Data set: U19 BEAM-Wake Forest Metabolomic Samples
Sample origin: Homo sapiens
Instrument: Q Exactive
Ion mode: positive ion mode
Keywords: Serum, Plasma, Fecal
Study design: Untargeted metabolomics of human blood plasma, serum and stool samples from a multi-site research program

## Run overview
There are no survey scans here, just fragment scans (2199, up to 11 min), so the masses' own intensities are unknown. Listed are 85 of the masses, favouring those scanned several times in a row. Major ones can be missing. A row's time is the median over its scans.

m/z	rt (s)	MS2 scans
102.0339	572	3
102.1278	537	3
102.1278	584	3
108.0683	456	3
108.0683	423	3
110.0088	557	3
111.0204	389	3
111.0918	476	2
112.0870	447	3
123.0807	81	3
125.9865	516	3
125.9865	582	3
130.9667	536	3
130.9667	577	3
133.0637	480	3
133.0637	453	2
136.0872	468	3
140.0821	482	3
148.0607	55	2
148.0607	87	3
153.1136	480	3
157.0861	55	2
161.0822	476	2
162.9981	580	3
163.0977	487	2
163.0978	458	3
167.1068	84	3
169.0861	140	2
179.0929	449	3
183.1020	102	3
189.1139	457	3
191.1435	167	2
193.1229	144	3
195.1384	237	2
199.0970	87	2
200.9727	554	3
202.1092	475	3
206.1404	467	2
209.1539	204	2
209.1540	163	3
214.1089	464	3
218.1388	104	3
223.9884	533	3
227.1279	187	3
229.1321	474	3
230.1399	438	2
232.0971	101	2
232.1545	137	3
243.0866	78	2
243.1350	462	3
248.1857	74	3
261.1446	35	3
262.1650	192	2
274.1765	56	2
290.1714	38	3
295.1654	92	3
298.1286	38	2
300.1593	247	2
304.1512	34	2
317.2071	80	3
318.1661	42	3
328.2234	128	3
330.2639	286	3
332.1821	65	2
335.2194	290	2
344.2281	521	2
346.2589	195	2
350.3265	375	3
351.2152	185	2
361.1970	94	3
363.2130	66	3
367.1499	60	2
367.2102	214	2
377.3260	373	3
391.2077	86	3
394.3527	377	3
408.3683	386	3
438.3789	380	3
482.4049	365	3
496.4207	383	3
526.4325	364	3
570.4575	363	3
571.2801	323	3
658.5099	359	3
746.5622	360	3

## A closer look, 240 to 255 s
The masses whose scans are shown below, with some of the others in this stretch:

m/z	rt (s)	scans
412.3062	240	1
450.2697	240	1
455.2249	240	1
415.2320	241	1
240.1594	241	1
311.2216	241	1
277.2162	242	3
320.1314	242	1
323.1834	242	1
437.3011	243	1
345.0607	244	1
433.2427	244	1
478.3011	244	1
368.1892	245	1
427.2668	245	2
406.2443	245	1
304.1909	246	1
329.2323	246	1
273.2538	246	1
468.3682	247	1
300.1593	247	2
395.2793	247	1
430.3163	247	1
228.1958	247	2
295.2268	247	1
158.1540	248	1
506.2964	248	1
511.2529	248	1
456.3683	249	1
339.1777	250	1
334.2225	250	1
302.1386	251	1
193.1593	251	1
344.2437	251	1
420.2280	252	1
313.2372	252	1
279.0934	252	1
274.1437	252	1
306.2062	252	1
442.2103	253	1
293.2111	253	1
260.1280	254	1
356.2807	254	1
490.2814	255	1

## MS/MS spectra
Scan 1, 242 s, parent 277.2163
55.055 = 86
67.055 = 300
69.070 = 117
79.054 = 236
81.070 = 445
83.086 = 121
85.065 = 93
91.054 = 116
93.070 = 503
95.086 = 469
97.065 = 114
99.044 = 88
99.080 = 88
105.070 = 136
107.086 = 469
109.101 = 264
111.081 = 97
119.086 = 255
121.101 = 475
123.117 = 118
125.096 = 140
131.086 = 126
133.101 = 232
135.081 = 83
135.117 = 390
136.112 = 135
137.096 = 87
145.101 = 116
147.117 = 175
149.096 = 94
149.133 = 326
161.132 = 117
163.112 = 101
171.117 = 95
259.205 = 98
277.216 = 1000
Ion formula C18H29O2+; adduct and structure open. (p = 1.00).
Peak assignments: 277.216 precursor | 259.205 C18H27O+ (loss of H2O) | 163.112 C11H15O+ (loss of C7H14O) | 161.132 C12H17+ (loss of C6H12O2) | 149.133 C11H17+ (loss of C7H12O2) | 149.096 C10H13O+ (loss of C8H16O) | 147.117 C11H15+ (loss of C7H14O2) | 145.101 C11H13+ (loss of C7H16O2) | 137.096 C9H13O+ (loss of C9H16O) | 135.117 C10H15+ (loss of C8H14O2) | 135.081 C9H11O+ (loss of C9H18O) | 133.101 C10H13+ (loss of C8H16O2) | 131.086 C10H11+ (loss of C8H18O2) | 125.096 C8H13O+ (loss of C10H16O) | 123.117 C9H15+ (loss of C9H14O2) | 121.101 C9H13+ (loss of C9H16O2) | 119.086 C9H11+ (loss of C9H18O2) | 111.081 C7H11O+ (loss of C11H18O) | 109.101 C8H13+ (loss of C10H16O2) | 107.086 C8H11+ (loss of C10H18O2) | 105.070 C8H9+ (loss of C10H20O2) | 99.080 C6H11O+ (loss of C12H18O) | 99.044 C5H7O2+ (loss of C13H22) | 97.065 C6H9O+ (loss of C12H20O) | 95.086 C7H11+ (loss of C11H18O2) | 93.070 C7H9+ (loss of C11H20O2) | 91.054 C7H7+ (loss of C11H22O2) | 85.065 C5H9O+ (loss of C13H20O) | 83.086 C6H11+ (loss of C12H18O2) | 81.070 C6H9+ (loss of C12H20O2) | 79.054 C6H7+ (loss of C12H22O2) | 69.070 C5H9+ | 67.055 C5H7+ | 55.055 C4H7+

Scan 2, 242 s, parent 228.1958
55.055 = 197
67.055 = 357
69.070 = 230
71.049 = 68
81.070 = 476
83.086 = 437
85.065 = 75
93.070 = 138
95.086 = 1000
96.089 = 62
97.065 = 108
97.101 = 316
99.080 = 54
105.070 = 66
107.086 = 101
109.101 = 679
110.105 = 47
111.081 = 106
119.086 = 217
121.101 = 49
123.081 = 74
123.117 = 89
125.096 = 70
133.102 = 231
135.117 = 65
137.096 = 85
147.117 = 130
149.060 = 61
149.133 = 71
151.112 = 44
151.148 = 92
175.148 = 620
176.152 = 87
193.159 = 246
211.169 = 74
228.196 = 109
Ion formula C13H26NO2+; adduct and structure open. (p = 1.00).
Peak assignments: 228.196 precursor | 211.169 C13H23O2+ (loss of NH3) | 193.159 C13H21O+ (loss of H2O + NH3) | 175.148 C13H19+ (loss of 2 H2O + NH3) | 151.148 C11H19+ (loss of C2H7NO2) | 151.112 C10H15O+ | 149.133 C11H17+ | 147.117 C11H15+ | 135.117 C10H15+ | 133.102 C10H13+ | 125.096 C8H13O+ (loss of C5H13NO) | 123.117 C9H15+ (loss of C4H11NO2) | 123.081 C8H11O+ | 121.101 C9H13+ | 119.086 C9H11+ | 111.081 C7H11O+ (loss of C6H15NO) | 109.101 C8H13+ (loss of C5H13NO2) | 107.086 C8H11+ | 105.070 C8H9+ | 99.080 C6H11O+ (loss of C7H15NO) | 97.101 C7H13+ (loss of C6H13NO2) | 97.065 C6H9O+ (loss of C7H17NO) | 95.086 C7H11+ (loss of C6H15NO2) | 93.070 C7H9+ | 85.065 C5H9O+ (loss of C8H17NO) | 83.086 C6H11+ (loss of C7H15NO2) | 81.070 C6H9+ (loss of C7H17NO2) | 71.049 C4H7O+ (loss of C9H19NO) | 69.070 C5H9+ (loss of C8H17NO2) | 67.055 C5H7+ (loss of C8H19NO2) | 55.055 C4H7+ (loss of C9H19NO2)

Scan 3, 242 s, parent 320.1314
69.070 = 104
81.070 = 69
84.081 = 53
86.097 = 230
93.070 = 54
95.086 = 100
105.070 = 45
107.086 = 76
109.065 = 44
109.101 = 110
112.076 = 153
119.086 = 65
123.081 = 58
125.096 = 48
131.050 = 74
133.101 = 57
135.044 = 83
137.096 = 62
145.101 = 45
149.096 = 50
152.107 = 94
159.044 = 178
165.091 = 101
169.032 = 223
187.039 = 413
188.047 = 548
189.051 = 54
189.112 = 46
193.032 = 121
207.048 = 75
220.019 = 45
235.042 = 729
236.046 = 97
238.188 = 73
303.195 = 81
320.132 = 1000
Likely formula C17H21NO3S ([M+H]+, ion C17H22NO3S+). (p = 0.94).
Peak assignments: 320.132 precursor | 235.042 C12H11O3S+ (loss of C5H11N) | 207.048 C11H11O2S+ (loss of C6H11NO) | 193.032 C10H9O2S+ (loss of C7H13NO) | 188.047 C11H8O3+• | 187.039 C11H7O3+ (loss of C6H15NS) | 169.032 C8H9O2S+ (loss of C9H13NO) | 165.091 C10H13O2+ (loss of C7H9NOS) | 159.044 C10H7O2+ (loss of C7H15NOS) | 152.107 C9H14NO+ (loss of C8H8O2S) | 149.096 C10H13O+ (loss of C7H9NO2S) | 145.101 C11H13+ (loss of C6H9NO3S) | 137.096 C9H13O+ (loss of C8H9NO2S) | 135.044 C8H7O2+ (loss of C9H15NOS) | 133.101 C10H13+ (loss of C7H9NO3S) | 131.050 C9H7O+ (loss of C8H15NO2S) | 125.096 C8H13O+ (loss of C9H9NO2S) | 123.081 C8H11O+ (loss of C9H11NO2S) | 119.086 C9H11+ | 112.076 C6H10NO+ | 109.101 C8H13+ | 109.065 C7H9O+ | 107.086 C8H11+ | 105.070 C8H9+ | 95.086 C7H11+ | 93.070 C7H9+ | 86.097 C5H12N+ | 84.081 C5H10N+ | 81.070 C6H9+ | 69.070 C5H9+

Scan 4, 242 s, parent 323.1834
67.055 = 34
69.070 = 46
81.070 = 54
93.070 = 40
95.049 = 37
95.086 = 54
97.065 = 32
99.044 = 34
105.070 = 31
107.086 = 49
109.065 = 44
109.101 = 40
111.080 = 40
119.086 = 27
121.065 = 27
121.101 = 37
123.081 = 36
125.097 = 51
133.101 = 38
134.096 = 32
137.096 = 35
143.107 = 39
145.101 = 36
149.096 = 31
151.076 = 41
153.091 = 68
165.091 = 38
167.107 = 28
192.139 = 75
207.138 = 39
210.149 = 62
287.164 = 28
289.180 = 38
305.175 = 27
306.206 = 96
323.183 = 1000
Likely formula C16H28O5 ([M+Na]+, ion C16H28NaO5+). This ion alone may not settle the call. (p = 0.81).
Peak assignments: 323.183 precursor | 207.138 C13H19O2+ | 167.107 C10H15O2+ (loss of C6H13NaO3) | 165.091 C10H13O2+ | 153.091 C9H13O2+ (loss of C7H15NaO3) | 151.076 C9H11O2+ | 149.096 C10H13O+ | 145.101 C11H13+ | 143.107 C8H15O2+ (loss of C8H13NaO3) | 137.096 C9H13O+ (loss of C7H15NaO4) | 133.101 C10H13+ | 125.097 C8H13O+ (loss of C8H15NaO4) | 123.081 C8H11O+ | 121.101 C9H13+ | 121.065 C8H9O+ | 119.086 C9H11+ | 111.080 C7H11O+ | 109.101 C8H13+ | 109.065 C7H9O+ | 107.086 C8H11+ | 105.070 C8H9+ | 99.044 C5H7O2+ | 97.065 C6H9O+ | 95.086 C7H11+ | 95.049 C6H7O+ | 93.070 C7H9+ | 81.070 C6H9+ | 69.070 C5H9+ | 67.055 C5H7+

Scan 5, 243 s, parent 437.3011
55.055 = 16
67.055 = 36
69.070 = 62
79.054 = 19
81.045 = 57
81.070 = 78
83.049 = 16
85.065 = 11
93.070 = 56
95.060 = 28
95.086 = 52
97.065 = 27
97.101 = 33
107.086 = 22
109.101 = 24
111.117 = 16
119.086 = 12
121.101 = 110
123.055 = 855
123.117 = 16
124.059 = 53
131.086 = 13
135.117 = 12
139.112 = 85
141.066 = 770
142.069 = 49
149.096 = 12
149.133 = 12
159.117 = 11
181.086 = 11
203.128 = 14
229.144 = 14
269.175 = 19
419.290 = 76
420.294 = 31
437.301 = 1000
Likely formula C24H40N2O5 ([M+H]+, ion C24H41N2O5+). (p = 0.77).
Peak assignments: 437.301 precursor | 419.290 C24H39N2O4+ (loss of H2O) | 141.066 C6H9N2O2+ | 139.112 C9H15O+ | 123.055 C6H7N2O+ | 121.101 C9H13+ | 95.086 C7H11+ | 93.070 C7H9+ | 81.070 C6H9+ | 81.045 C4H5N2+ | 69.070 C5H9+ | 67.055 C5H7+

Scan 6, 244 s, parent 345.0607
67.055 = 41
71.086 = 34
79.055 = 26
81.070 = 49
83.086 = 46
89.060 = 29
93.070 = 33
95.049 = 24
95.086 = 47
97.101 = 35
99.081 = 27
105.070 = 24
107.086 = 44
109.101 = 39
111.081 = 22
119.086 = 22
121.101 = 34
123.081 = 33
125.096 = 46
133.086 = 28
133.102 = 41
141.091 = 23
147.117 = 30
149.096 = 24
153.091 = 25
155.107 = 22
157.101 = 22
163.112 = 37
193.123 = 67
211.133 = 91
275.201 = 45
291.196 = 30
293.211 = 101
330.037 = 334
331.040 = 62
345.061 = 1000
Ion formula C17H13O8+; adduct and structure open. This scan alone may not settle the call.

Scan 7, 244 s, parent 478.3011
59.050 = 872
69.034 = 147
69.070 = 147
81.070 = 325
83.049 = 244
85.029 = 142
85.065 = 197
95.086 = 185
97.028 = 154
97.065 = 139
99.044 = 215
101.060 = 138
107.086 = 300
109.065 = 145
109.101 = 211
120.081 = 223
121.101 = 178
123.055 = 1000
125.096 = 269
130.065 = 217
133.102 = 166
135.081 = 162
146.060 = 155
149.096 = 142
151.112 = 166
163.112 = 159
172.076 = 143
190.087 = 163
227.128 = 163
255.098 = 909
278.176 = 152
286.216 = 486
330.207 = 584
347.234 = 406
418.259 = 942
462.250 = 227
Ion formula probably C23H44NO9+. This scan alone may not settle the call. (p = 0.85).
Peak assignments: 330.207 C20H28NO3+ | 227.128 C12H19O4+ | 190.087 C11H12NO2+ | 172.076 C11H10NO+ | 163.112 C11H15O+ | 151.112 C10H15O+ | 149.096 C10H13O+ | 135.081 C9H11O+ | 133.102 C10H13+ | 125.096 C8H13O+ | 121.101 C9H13+ | 109.101 C8H13+ | 109.065 C7H9O+ | 107.086 C8H11+ | 101.060 C5H9O2+ | 99.044 C5H7O2+ | 97.065 C6H9O+ | 97.028 C5H5O2+ | 95.086 C7H11+ | 85.065 C5H9O+ | 85.029 C4H5O2+ | 83.049 C5H7O+ | 81.070 C6H9+ | 69.070 C5H9+ | 69.034 C4H5O+ | 59.050 C3H7O+

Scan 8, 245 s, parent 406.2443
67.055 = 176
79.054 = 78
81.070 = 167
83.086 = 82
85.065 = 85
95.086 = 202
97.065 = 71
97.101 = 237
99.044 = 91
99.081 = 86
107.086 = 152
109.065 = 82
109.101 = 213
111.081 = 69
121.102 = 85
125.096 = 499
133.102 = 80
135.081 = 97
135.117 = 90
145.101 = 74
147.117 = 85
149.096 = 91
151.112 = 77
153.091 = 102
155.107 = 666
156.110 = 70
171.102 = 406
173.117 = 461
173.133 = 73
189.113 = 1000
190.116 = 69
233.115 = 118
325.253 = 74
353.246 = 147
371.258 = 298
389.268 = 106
Likely formula C19H32O8 ([M+NH4]+, ion C19H36NO8+). (p = 0.70).
Candidates for C19H32O8 [M+NH4]+, with the chance of each: 9-(8-carboxyoctanoyloxymethoxy)-9-oxononanoic acid, O=C(O)CCCCCCCC(=O)OCOC(=O)CCCCCCCC(=O)O: 39% | not listed: 61%
Peak assignments: 189.113 C9H17O4+ | 173.133 C13H17+ | 173.117 C9H17O3+ | 171.102 C9H15O3+ | 155.107 C9H15O2+ | 153.091 C9H13O2+ | 151.112 C10H15O+ | 149.096 C10H13O+ | 147.117 C11H15+ | 145.101 C11H13+ | 135.117 C10H15+ | 135.081 C9H11O+ | 133.102 C10H13+ | 125.096 C8H13O+ | 121.102 C9H13+ | 111.081 C7H11O+ | 109.101 C8H13+ | 109.065 C7H9O+ | 107.086 C8H11+ | 99.081 C6H11O+ | 99.044 C5H7O2+ | 97.101 C7H13+ | 97.065 C6H9O+ | 95.086 C7H11+ | 85.065 C5H9O+ | 83.086 C6H11+ | 81.070 C6H9+ | 79.054 C6H7+ | 67.055 C5H7+

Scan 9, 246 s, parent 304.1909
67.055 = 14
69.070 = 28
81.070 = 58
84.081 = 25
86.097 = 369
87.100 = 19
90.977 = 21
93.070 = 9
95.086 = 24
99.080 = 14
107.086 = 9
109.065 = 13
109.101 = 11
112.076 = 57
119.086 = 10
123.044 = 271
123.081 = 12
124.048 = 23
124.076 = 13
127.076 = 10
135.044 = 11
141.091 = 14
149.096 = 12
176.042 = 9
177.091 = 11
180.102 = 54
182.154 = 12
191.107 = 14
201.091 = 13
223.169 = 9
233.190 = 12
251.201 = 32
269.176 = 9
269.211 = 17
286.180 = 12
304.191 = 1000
Ion formula C18H26NO3+; adduct and structure open. (p = 1.00).
Peak assignments: 304.191 precursor | 180.102 C10H14NO2+ (loss of C8H12O) | 123.044 C7H7O2+ (loss of C11H19NO) | 112.076 C6H10NO+ (loss of C12H16O2) | 95.086 C7H11+ | 86.097 C5H12N+ | 84.081 C5H10N+ | 81.070 C6H9+ | 69.070 C5H9+

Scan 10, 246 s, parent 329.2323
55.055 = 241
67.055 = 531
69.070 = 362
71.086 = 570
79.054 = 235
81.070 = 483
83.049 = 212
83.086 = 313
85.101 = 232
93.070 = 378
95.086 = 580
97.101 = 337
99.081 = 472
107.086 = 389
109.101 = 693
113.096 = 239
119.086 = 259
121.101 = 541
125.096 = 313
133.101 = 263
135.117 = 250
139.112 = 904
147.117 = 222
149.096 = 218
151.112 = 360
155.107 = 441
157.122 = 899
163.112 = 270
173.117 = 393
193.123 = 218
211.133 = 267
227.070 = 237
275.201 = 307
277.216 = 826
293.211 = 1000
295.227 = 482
Likely formula C18H32O5 ([M+H]+, ion C18H33O5+). (p = 0.82).
Peak assignments: 293.211 C18H29O3+ (loss of 2 H2O) | 275.201 C18H27O2+ (loss of 3 H2O) | 211.133 C12H19O3+ (loss of C6H14O2) | 173.117 C9H17O3+ (loss of C9H16O2) | 163.112 C11H15O+ | 157.122 C9H17O2+ (loss of C9H16O3) | 155.107 C9H15O2+ (loss of C9H18O3) | 151.112 C10H15O+ (loss of C8H18O4) | 149.096 C10H13O+ | 147.117 C11H15+ | 139.112 C9H15O+ (loss of C9H18O4) | 135.117 C10H15+ (loss of C8H18O5) | 133.101 C10H13+ | 125.096 C8H13O+ | 121.101 C9H13+ | 119.086 C9H11+ | 113.096 C7H13O+ | 109.101 C8H13+ | 107.086 C8H11+ | 99.081 C6H11O+ | 97.101 C7H13+ | 95.086 C7H11+ | 93.070 C7H9+ | 85.101 C6H13+ | 83.086 C6H11+ | 83.049 C5H7O+ | 81.070 C6H9+ | 79.054 C6H7+ | 71.086 C5H11+ | 69.070 C5H9+ | 67.055 C5H7+ | 55.055 C4H7+

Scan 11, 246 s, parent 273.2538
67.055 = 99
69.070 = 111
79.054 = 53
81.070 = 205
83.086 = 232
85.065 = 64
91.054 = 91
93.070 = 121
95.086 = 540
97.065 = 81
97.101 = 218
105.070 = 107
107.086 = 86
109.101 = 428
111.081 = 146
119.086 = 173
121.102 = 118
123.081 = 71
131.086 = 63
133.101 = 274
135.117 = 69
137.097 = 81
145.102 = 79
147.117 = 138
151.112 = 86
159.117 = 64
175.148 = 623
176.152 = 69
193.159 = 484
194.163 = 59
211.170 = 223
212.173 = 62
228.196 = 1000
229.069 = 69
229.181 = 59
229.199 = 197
Ion formula probably C15H33N2O2+. The call may need more than this one scan. (p = 0.73).
Peak assignments: 228.196 C13H26NO2+ (loss of C2H7N) | 147.117 C11H15+ | 145.102 C11H13+ | 137.097 C9H13O+ | 135.117 C10H15+ | 133.101 C10H13+ | 131.086 C10H11+ | 123.081 C8H11O+ | 121.102 C9H13+ | 119.086 C9H11+ | 111.081 C7H11O+ | 109.101 C8H13+ | 107.086 C8H11+ | 105.070 C8H9+ | 97.101 C7H13+ (loss of C8H20N2O2) | 97.065 C6H9O+ | 95.086 C7H11+ | 93.070 C7H9+ | 91.054 C7H7+ | 85.065 C5H9O+ (loss of C10H24N2O) | 83.086 C6H11+ (loss of C9H22N2O2) | 81.070 C6H9+ | 79.054 C6H7+ | 69.070 C5H9+ | 67.055 C5H7+

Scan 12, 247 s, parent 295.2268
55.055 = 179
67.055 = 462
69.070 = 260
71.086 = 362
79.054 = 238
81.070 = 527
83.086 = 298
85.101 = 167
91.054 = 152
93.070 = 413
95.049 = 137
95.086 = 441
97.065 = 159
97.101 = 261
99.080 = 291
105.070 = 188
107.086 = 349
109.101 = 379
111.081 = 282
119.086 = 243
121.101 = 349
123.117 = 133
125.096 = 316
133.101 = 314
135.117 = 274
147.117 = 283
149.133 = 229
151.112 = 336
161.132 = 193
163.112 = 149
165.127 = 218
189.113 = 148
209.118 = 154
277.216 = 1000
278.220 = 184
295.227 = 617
Ion formula C18H31O3+; adduct and structure open. (p = 1.00).
Peak assignments: 295.227 precursor | 277.216 C18H29O2+ (loss of H2O) | 209.118 C12H17O3+ (loss of C6H14) | 165.127 C11H17O+ (loss of C7H14O2) | 163.112 C11H15O+ (loss of C7H16O2) | 161.132 C12H17+ (loss of C6H14O3) | 151.112 C10H15O+ (loss of C8H16O2) | 149.133 C11H17+ (loss of C7H14O3) | 147.117 C11H15+ (loss of C7H16O3) | 135.117 C10H15+ (loss of C8H16O3) | 133.101 C10H13+ (loss of C8H18O3) | 125.096 C8H13O+ (loss of C10H18O2) | 123.117 C9H15+ (loss of C9H16O3) | 121.101 C9H13+ (loss of C9H18O3) | 119.086 C9H11+ (loss of C9H20O3) | 111.081 C7H11O+ (loss of C11H20O2) | 109.101 C8H13+ (loss of C10H18O3) | 107.086 C8H11+ (loss of C10H20O3) | 105.070 C8H9+ (loss of C10H22O3) | 99.080 C6H11O+ (loss of C12H20O2) | 97.101 C7H13+ (loss of C11H18O3) | 97.065 C6H9O+ (loss of C12H22O2) | 95.086 C7H11+ | 95.049 C6H7O+ | 93.070 C7H9+ | 91.054 C7H7+ | 85.101 C6H13+ | 83.086 C6H11+ | 81.070 C6H9+ | 79.054 C6H7+ | 71.086 C5H11+ | 69.070 C5H9+ | 67.055 C5H7+ | 55.055 C4H7+

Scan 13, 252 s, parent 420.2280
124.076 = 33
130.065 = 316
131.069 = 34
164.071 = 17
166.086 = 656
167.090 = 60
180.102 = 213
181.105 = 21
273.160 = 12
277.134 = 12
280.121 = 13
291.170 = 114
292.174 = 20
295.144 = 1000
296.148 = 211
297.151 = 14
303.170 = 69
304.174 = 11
Ion formula probably C25H30N3O3+. (p = 0.61).
Peak assignments: 303.170 C17H23N2O3+ (loss of C8H7N) | 295.144 C18H19N2O2+ (loss of C7H11NO) | 291.170 C16H23N2O3+ (loss of C9H7N) | 180.102 C10H14NO2+ | 166.086 C9H12NO2+ | 130.065 C9H8N+

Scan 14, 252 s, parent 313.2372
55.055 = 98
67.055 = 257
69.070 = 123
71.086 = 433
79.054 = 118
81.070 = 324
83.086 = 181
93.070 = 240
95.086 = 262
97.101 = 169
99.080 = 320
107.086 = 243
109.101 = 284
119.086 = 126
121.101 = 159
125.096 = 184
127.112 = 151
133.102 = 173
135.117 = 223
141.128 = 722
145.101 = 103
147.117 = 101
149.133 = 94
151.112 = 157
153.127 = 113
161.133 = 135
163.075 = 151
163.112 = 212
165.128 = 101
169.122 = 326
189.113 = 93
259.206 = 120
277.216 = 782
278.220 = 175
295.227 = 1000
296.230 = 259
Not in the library, but it fragments like FA 18:2;O offset by +15.9949 = +O. That gives C18H32O4 ([M+H]+). The link is tentative.
Peak assignments: 295.227 C18H31O3+ (loss of H2O) | 277.216 C18H29O2+ (loss of 2 H2O) | 259.206 C18H27O+ (loss of 3 H2O) | 169.122 C10H17O2+ (loss of C8H16O2) | 165.128 C11H17O+ (loss of C7H16O3) | 163.112 C11H15O+ | 161.133 C12H17+ | 153.127 C10H17O+ (loss of C8H16O3) | 151.112 C10H15O+ (loss of C8H18O3) | 149.133 C11H17+ (loss of C7H16O4) | 147.117 C11H15+ | 145.101 C11H13+ | 135.117 C10H15+ (loss of C8H18O4) | 133.102 C10H13+ | 127.112 C8H15O+ (loss of C10H18O3) | 125.096 C8H13O+ (loss of C10H20O3) | 121.101 C9H13+ (loss of C9H20O4) | 119.086 C9H11+ | 109.101 C8H13+ | 107.086 C8H11+ | 99.080 C6H11O+ | 97.101 C7H13+ | 95.086 C7H11+ | 93.070 C7H9+ | 83.086 C6H11+ | 81.070 C6H9+ | 79.054 C6H7+ | 71.086 C5H11+ | 69.070 C5H9+ | 67.055 C5H7+ | 55.055 C4H7+

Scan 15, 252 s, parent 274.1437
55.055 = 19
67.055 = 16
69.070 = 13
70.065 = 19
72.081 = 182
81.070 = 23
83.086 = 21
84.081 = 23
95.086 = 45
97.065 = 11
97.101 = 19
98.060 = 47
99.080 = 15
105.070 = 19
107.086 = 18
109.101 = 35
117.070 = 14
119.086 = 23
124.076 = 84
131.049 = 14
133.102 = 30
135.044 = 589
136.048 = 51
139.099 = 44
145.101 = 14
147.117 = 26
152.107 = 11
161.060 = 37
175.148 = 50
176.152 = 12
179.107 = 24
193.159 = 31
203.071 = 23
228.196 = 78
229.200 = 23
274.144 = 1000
Level 3: related to the [M+H]+ ion of Piperanine, O=C(C=CCCc1ccc2c(c1)OCO2)N1CCCCC1, with -CH2 (-14.0157 Da). Ion C16H20NO3+, neutral C16H19NO3. Treat the relationship as a lead only.
Peak assignments: 274.144 precursor | 203.071 C12H11O3+ (loss of C4H9N) | 161.060 C10H9O2+ (loss of C6H11NO) | 152.107 C9H14NO+ (loss of C7H6O2) | 135.044 C8H7O2+ (loss of C8H13NO) | 131.049 C9H7O+ (loss of C7H13NO2) | 124.076 C7H10NO+ (loss of C9H10O2) | 117.070 C9H9+ (loss of C7H11NO3) | 98.060 C5H8NO+ (loss of C11H12O2) | 84.081 C5H10N+ (loss of C11H10O3) | 72.081 C4H10N+ | 70.065 C4H8N+ | 69.070 C5H9+ | 55.055 C4H7+

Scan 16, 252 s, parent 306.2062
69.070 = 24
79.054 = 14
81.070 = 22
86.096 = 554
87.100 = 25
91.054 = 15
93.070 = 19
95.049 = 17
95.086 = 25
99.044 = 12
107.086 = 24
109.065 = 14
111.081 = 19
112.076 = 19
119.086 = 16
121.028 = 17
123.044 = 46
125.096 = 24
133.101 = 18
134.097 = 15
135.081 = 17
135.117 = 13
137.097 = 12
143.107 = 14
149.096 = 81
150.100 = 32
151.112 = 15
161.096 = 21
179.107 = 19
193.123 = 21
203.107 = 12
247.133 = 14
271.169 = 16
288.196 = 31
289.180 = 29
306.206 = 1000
Ion formula C18H28NO3+; adduct and structure open. This scan alone may not settle the call. (p = 0.96).
Peak assignments: 306.206 precursor | 289.180 C18H25O3+ (loss of NH3) | 288.196 C18H26NO2+ (loss of H2O) | 149.096 C10H13O+ (loss of C8H15NO2) | 125.096 C8H13O+ (loss of C10H15NO2) | 123.044 C7H7O2+ (loss of C11H21NO) | 107.086 C8H11+ (loss of C10H17NO3) | 95.086 C7H11+ | 86.096 C5H12N+ | 81.070 C6H9+ | 69.070 C5H9+

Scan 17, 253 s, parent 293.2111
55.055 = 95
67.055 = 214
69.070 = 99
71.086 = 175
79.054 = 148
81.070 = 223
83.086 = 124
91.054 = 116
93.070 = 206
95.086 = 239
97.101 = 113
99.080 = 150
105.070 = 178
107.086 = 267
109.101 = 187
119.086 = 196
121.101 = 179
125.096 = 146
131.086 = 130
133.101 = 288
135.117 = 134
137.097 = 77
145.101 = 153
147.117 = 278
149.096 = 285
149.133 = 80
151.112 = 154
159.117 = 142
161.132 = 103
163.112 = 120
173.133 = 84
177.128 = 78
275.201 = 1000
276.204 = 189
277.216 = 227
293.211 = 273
Ion formula C18H29O3+; adduct and structure open. (p = 1.00).
Peak assignments: 293.211 precursor | 275.201 C18H27O2+ (loss of H2O) | 177.128 C12H17O+ (loss of C6H12O2) | 173.133 C13H17+ (loss of C5H12O3) | 163.112 C11H15O+ (loss of C7H14O2) | 161.132 C12H17+ (loss of C6H12O3) | 159.117 C12H15+ (loss of C6H14O3) | 151.112 C10H15O+ (loss of C8H14O2) | 149.133 C11H17+ (loss of C7H12O3) | 149.096 C10H13O+ (loss of C8H16O2) | 147.117 C11H15+ (loss of C7H14O3) | 145.101 C11H13+ (loss of C7H16O3) | 137.097 C9H13O+ (loss of C9H16O2) | 135.117 C10H15+ (loss of C8H14O3) | 133.101 C10H13+ (loss of C8H16O3) | 131.086 C10H11+ (loss of C8H18O3) | 125.096 C8H13O+ (loss of C10H16O2) | 121.101 C9H13+ (loss of C9H16O3) | 119.086 C9H11+ (loss of C9H18O3) | 109.101 C8H13+ (loss of C10H16O3) | 107.086 C8H11+ (loss of C10H18O3) | 105.070 C8H9+ (loss of C10H20O3) | 99.080 C6H11O+ (loss of C12H18O2) | 97.101 C7H13+ (loss of C11H16O3) | 95.086 C7H11+ (loss of C11H18O3) | 93.070 C7H9+ | 91.054 C7H7+ | 83.086 C6H11+ | 81.070 C6H9+ | 79.054 C6H7+ | 71.086 C5H11+ | 69.070 C5H9+ | 67.055 C5H7+ | 55.055 C4H7+

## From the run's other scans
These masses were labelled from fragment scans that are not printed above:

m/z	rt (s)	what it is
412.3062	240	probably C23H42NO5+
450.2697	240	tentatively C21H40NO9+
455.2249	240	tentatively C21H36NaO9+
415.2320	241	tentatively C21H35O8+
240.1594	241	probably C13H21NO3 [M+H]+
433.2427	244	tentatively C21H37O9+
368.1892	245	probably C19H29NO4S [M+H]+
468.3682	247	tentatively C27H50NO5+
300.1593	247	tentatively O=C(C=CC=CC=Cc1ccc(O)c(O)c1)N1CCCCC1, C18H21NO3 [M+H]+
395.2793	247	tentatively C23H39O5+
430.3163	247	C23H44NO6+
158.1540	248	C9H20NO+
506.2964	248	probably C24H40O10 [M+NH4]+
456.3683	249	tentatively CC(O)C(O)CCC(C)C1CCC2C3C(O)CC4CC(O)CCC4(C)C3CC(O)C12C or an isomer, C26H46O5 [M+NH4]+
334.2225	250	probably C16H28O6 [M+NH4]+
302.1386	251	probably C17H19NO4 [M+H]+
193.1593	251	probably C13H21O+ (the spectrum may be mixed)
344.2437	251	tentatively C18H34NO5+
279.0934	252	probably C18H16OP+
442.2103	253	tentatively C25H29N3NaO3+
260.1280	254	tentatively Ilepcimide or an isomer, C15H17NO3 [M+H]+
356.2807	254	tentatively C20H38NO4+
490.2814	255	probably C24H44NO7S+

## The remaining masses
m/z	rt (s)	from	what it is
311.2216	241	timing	probably [M+H-H2O]+ of the molecule that gives 329.2323 (C18H32O5)
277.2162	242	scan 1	C18H29O2+
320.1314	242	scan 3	probably C17H21NO3S [M+H]+
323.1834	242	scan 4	probably C16H28O5 [M+Na]+
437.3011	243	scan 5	probably C24H40N2O5 [M+H]+
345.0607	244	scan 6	probably C17H13O8+
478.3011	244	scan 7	tentatively C23H44NO9+
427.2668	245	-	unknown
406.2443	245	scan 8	probably C19H32O8 [M+NH4]+
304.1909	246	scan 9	C18H26NO3+
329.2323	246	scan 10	probably C18H32O5 [M+H]+
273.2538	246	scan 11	tentatively C15H33N2O2+
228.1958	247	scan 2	C13H26NO2+
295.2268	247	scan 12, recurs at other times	C18H31O3+ (perhaps background, or a peak's tail)
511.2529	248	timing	probably [M+Na]+ of the molecule that gives 506.2964 (C24H40O10)
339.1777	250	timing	probably [M+Na]+ of the molecule that gives 334.2225 (C16H28O6)
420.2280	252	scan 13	tentatively C25H30N3O3+
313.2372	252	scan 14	probably C18H32O4 [M+H]+
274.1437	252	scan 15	probably C16H19NO3 [M+H]+
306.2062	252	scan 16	probably C18H28NO3+
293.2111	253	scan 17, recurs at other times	C18H29O3+ (perhaps background, or a peak's tail)

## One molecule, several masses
- At 246 s, 2 masses probably come from one molecule, C18H32O5: 329.2323 [M+H]+ and 311.2216 [M+H-H2O]+.
- At 248 s, 2 masses probably come from one molecule, C24H40O10: 506.2964 [M+NH4]+ and 511.2529 [M+Na]+.
- At 250 s, 2 masses probably come from one molecule, C16H28O6: 334.2225 [M+NH4]+ and 339.1777 [M+Na]+.